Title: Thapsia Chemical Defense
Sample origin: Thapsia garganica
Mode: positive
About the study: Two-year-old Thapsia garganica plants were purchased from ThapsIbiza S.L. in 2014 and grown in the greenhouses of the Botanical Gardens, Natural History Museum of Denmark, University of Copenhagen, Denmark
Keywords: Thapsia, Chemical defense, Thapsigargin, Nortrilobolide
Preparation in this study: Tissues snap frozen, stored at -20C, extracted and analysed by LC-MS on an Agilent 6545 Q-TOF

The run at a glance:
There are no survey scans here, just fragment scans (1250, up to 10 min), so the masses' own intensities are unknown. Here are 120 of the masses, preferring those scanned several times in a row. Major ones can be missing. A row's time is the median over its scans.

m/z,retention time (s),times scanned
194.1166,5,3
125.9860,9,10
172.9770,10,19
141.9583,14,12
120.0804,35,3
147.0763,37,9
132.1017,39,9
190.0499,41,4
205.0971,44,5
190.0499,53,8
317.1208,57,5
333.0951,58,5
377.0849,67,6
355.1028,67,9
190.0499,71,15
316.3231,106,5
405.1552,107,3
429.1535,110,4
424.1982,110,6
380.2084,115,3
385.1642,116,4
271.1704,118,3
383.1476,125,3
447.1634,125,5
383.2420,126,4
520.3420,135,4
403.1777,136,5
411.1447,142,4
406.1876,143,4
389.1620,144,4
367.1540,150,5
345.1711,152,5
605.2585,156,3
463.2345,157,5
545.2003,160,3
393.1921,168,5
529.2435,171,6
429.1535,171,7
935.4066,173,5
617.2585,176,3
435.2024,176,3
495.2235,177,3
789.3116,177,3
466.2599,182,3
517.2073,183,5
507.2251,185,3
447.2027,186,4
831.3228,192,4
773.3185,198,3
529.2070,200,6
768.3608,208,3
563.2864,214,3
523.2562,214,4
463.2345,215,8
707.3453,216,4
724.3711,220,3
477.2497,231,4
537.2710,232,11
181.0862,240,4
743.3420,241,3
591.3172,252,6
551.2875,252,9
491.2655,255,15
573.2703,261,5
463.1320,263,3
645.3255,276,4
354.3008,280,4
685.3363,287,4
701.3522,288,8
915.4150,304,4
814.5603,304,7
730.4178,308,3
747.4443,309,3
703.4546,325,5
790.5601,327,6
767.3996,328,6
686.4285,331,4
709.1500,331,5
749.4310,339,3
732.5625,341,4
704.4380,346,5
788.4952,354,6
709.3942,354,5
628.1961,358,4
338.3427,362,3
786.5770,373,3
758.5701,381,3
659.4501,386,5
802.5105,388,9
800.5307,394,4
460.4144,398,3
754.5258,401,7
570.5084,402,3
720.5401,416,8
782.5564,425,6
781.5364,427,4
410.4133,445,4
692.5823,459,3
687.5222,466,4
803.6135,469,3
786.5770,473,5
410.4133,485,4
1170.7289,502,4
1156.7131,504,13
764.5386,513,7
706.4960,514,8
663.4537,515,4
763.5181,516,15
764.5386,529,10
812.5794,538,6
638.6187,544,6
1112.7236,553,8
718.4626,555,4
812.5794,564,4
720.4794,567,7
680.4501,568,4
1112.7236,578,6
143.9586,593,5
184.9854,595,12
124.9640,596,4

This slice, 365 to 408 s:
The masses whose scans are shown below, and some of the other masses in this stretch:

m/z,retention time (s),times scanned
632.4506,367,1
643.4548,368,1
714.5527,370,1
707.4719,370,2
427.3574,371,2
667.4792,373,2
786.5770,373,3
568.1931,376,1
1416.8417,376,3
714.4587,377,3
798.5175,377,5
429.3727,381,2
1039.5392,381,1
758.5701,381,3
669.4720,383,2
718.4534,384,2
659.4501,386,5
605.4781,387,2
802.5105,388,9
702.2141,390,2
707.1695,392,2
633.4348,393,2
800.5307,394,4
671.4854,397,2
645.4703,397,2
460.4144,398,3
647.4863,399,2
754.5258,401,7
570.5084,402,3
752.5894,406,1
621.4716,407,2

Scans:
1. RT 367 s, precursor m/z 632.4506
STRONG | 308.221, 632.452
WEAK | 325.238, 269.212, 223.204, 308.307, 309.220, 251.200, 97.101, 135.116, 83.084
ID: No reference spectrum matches. Formula candidates: C37H62NO7+ 0.37.

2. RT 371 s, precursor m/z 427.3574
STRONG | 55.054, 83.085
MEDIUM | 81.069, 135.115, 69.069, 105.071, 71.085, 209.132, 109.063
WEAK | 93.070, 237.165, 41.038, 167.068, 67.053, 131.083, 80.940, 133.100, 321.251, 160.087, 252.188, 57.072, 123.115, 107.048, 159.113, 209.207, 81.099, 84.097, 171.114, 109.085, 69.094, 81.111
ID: Ion formula probably C29H47O2+.
Peak assignments: 41.038 C3H5+ | 55.054 C4H7+ | 67.053 C5H7+ | 69.069 C5H9+ | 71.085 C5H11+ | 81.069 C6H9+ | 83.085 C6H11+ | 93.070 C7H9+ | 107.048 C7H7O+ | 109.063 C7H9O+ | 133.100 C10H13+ | 209.132 C16H17+
Structure candidates for C29H46O2 [M+H]+, most likely first: Cholesta-3,5-dien-3-ol acetate, CC(=O)OC1=CC2=CCC3C(CCC4(C)C(C(C)CCCC(C)C)CCC34)C2(C)CC1: 0.21 | C=C(CCC(C)C1CCC2C3C(=O)C=C4CC(O)CCC4(C)C3CCC12C)C(C)CC: 0.04 | other: 0.75

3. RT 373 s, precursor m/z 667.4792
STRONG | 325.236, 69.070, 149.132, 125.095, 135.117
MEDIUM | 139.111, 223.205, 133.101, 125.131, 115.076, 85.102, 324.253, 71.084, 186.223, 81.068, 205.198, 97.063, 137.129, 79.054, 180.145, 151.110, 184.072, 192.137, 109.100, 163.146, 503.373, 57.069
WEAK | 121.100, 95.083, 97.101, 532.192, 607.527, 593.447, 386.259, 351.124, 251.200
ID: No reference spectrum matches. Formula: undetermined. Fragments with one fitting formula: 149.132 C11H17+, 135.117 C10H15+, 133.101 C10H13+, 125.131 C9H17+, 115.076 C6H11O2+, 97.101 C7H13+, 79.054 C6H7+, 69.070 C5H9+, 57.069 C4H9+.

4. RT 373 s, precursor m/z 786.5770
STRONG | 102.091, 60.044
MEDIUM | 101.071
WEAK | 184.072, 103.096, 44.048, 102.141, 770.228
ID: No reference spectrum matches. Formula: undetermined. Fragments with one fitting formula: 101.071 C4H9N2O+, 60.044 C2H6NO+.

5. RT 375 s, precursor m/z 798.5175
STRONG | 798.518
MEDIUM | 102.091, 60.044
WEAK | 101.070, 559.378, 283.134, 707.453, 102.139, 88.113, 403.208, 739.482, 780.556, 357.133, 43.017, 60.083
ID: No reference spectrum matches. Formula: undetermined. Fragments with one fitting formula: 101.070 C4H9N2O+, 60.044 C2H6NO+.

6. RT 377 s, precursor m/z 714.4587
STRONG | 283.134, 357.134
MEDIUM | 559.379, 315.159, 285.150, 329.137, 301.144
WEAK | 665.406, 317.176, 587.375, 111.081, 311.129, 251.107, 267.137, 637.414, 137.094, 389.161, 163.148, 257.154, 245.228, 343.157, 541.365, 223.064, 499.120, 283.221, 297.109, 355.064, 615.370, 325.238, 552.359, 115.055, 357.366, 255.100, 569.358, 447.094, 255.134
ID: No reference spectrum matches. Formula candidates: C41H64NO9+ 0.16; C36H69NNaO9S+ 0.11. Fragments with one fitting formula: 111.081 C7H11O+.

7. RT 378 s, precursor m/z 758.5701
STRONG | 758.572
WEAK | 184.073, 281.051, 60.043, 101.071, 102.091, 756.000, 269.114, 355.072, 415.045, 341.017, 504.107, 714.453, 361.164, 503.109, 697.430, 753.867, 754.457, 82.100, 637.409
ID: Lipid: PC 34:2 (C42H80NO8P, [M+H]+).
Peak assignments: 60.043 C2H6NO+ | 102.091 C5H12NO+ | 184.073 C5H15NO4P+ | 269.114 C10H22O6P+ | 758.572 precursor

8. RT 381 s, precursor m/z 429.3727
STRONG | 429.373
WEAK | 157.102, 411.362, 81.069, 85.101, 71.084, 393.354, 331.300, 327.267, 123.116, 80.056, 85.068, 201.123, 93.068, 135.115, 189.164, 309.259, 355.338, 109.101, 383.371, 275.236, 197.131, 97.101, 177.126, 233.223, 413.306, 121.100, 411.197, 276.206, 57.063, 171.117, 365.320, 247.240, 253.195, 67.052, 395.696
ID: The ion is C29H49O2+.
Peak assignments: 71.084 C5H11+ | 81.069 C6H9+ | 85.101 C6H13+ | 93.068 C7H9+ | 97.101 C7H13+ | 109.101 C8H13+ | 121.100 C9H13+ | 123.116 C9H15+ | 135.115 C10H15+ | 157.102 C12H13+ | 171.117 C13H15+ | 177.126 C12H17O+ | 189.164 C14H21+ | 197.131 C15H17+ | 247.240 C18H31+ (C11H18O2 lost) | 275.236 C19H31O+ (C10H18O lost) | 327.267 C23H35O+ (C6H14O lost) | 331.300 C23H39O+ (C6H10O lost) | 355.338 C26H43+ (C3H6O2 lost) | 365.320 C27H41+ | 411.362 C29H47O+ (H2O lost) | 429.373 precursor

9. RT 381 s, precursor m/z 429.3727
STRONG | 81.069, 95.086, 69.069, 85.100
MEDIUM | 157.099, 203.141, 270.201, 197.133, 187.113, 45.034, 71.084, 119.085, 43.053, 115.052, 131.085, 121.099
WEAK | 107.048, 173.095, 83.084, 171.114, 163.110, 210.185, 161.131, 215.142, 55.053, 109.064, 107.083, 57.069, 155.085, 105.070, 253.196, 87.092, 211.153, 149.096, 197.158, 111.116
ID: Ion formula probably C29H49O2+.
Peak assignments: 43.053 C3H7+ | 45.034 C2H5O+ | 55.053 C4H7+ | 57.069 C4H9+ | 69.069 C5H9+ | 81.069 C6H9+ | 83.084 C6H11+ | 85.100 C6H13+ | 95.086 C7H11+ | 105.070 C8H9+ | 107.048 C7H7O+ | 109.064 C7H9O+ | 111.116 C8H15+ | 119.085 C9H11+ | 131.085 C10H11+ | 149.096 C10H13O+ | 155.085 C12H11+ | 161.131 C12H17+ | 163.110 C11H15O+ | 173.095 C12H13O+ | 197.133 C15H17+ | 203.141 C14H19O+ | 215.142 C15H19O+

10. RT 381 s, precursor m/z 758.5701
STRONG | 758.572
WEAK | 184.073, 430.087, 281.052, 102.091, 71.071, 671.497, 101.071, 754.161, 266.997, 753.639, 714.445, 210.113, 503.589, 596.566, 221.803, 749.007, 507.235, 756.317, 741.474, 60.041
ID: phosphatidylcholine; PC 34:2; C42H80NO8P; [M+H]+.
Peak assignments: 102.091 C5H12NO+ | 184.073 C5H15NO4P+ | 210.113 C11H16NO3+ | 671.497 C38H72O7P+ (C4H9NO lost) | 758.572 precursor

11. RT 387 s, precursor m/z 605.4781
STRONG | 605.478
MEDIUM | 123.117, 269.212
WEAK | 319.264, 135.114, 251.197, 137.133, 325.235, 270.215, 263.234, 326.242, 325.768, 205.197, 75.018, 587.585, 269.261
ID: Ion formula probably C37H65O6+.
Peak assignments: 123.117 C9H15+ | 137.133 C10H17+ | 263.234 C18H31O+ | 269.212 C16H29O3+ | 319.264 C21H35O2+ | 325.235 C19H33O4+ | 605.478 precursor
Structure candidates, most likely first: gigantetronenin, CCCCCCCCCCCCC=CCCC(O)C(O)CCC(O)C1CCC(CCCCCC(O)CC2=CC(C)OC2=O)O1 as [M+H-H2O]+: 0.13 | CCCCCCCCCCC(O)C1CCC(C2CCC(C3CCC(CCCCCCCCCC4=CC(C)OC4=O)O3)O2)O1 as [M+H]+: 0.07 | CCCCCCCCCCCCC(O)C1CCC(C(O)CCCCCCC(=O)CCCCC=CCC2=CC(C)OC2=O)O1 as [M+H]+: 0.03 | other: 0.77

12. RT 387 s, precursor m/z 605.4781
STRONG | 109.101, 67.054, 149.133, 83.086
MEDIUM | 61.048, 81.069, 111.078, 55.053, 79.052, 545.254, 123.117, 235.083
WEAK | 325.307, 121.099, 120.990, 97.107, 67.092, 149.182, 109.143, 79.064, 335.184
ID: Ion formula probably C37H65O6+.
Peak assignments: 55.053 C4H7+ | 67.054 C5H7+ | 81.069 C6H9+ | 83.086 C6H11+ | 109.101 C8H13+ | 123.117 C9H15+ | 149.133 C11H17+ | 325.307 C21H41O2+
Structure candidates, most likely first: Bullatacin, CCCCCCCCCCC(O)C1CCC(C2CCC(C(O)CCCCCCCCCCC(O)CC3=CC(C)OC3=O)O2)O1 as [M+H-H2O]+: 0.12 | CCC=CCC=CCC=CCCCCCCCC(=O)C(O)(COC(=O)CCCCCCC)COC(=O)CCCCCCC as [M+H]+: 0.07 | other: 0.81

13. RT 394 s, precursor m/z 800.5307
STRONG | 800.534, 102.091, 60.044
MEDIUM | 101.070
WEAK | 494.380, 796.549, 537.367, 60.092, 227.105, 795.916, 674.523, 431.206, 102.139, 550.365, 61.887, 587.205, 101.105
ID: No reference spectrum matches. Formula: undetermined. Fragments with one fitting formula: 101.070 C4H9N2O+, 60.044 C2H6NO+.

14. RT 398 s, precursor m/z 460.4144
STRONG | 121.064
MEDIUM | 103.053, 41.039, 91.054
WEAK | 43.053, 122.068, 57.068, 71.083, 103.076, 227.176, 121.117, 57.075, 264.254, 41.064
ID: The ion is C30H54NO2+.
Peak assignments: 41.039 C3H5+ | 43.053 C3H7+ | 91.054 C7H7+ | 103.053 C8H7+ | 103.076 C5H11O2+ | 121.064 C8H9O+

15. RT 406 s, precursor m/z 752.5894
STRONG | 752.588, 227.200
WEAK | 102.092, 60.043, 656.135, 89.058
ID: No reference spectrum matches. Formula candidates: C40H82NO11+ 0.24. Fragments with one fitting formula: 102.092 C5H12NO+, 60.043 C2H6NO+.

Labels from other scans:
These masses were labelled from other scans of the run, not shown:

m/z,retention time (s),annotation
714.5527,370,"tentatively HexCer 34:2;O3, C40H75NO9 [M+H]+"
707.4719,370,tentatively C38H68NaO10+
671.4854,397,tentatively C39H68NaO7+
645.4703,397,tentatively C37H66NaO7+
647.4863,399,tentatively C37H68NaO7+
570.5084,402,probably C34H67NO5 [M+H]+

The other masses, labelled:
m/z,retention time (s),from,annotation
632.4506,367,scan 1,unknown
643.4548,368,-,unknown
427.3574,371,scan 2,tentatively C29H47O2+
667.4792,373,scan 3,unknown
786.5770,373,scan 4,unknown
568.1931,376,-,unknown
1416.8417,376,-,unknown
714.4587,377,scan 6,unknown
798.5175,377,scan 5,unknown
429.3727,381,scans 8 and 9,C29H49O2+
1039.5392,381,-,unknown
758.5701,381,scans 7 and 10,"PC 34:2, C42H80NO8P [M+H]+"
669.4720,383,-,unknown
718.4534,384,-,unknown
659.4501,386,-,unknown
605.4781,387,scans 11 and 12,tentatively C37H65O6+
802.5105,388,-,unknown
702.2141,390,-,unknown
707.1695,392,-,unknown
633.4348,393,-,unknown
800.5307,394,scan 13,unknown
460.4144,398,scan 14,C30H54NO2+
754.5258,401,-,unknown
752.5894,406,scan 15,unknown
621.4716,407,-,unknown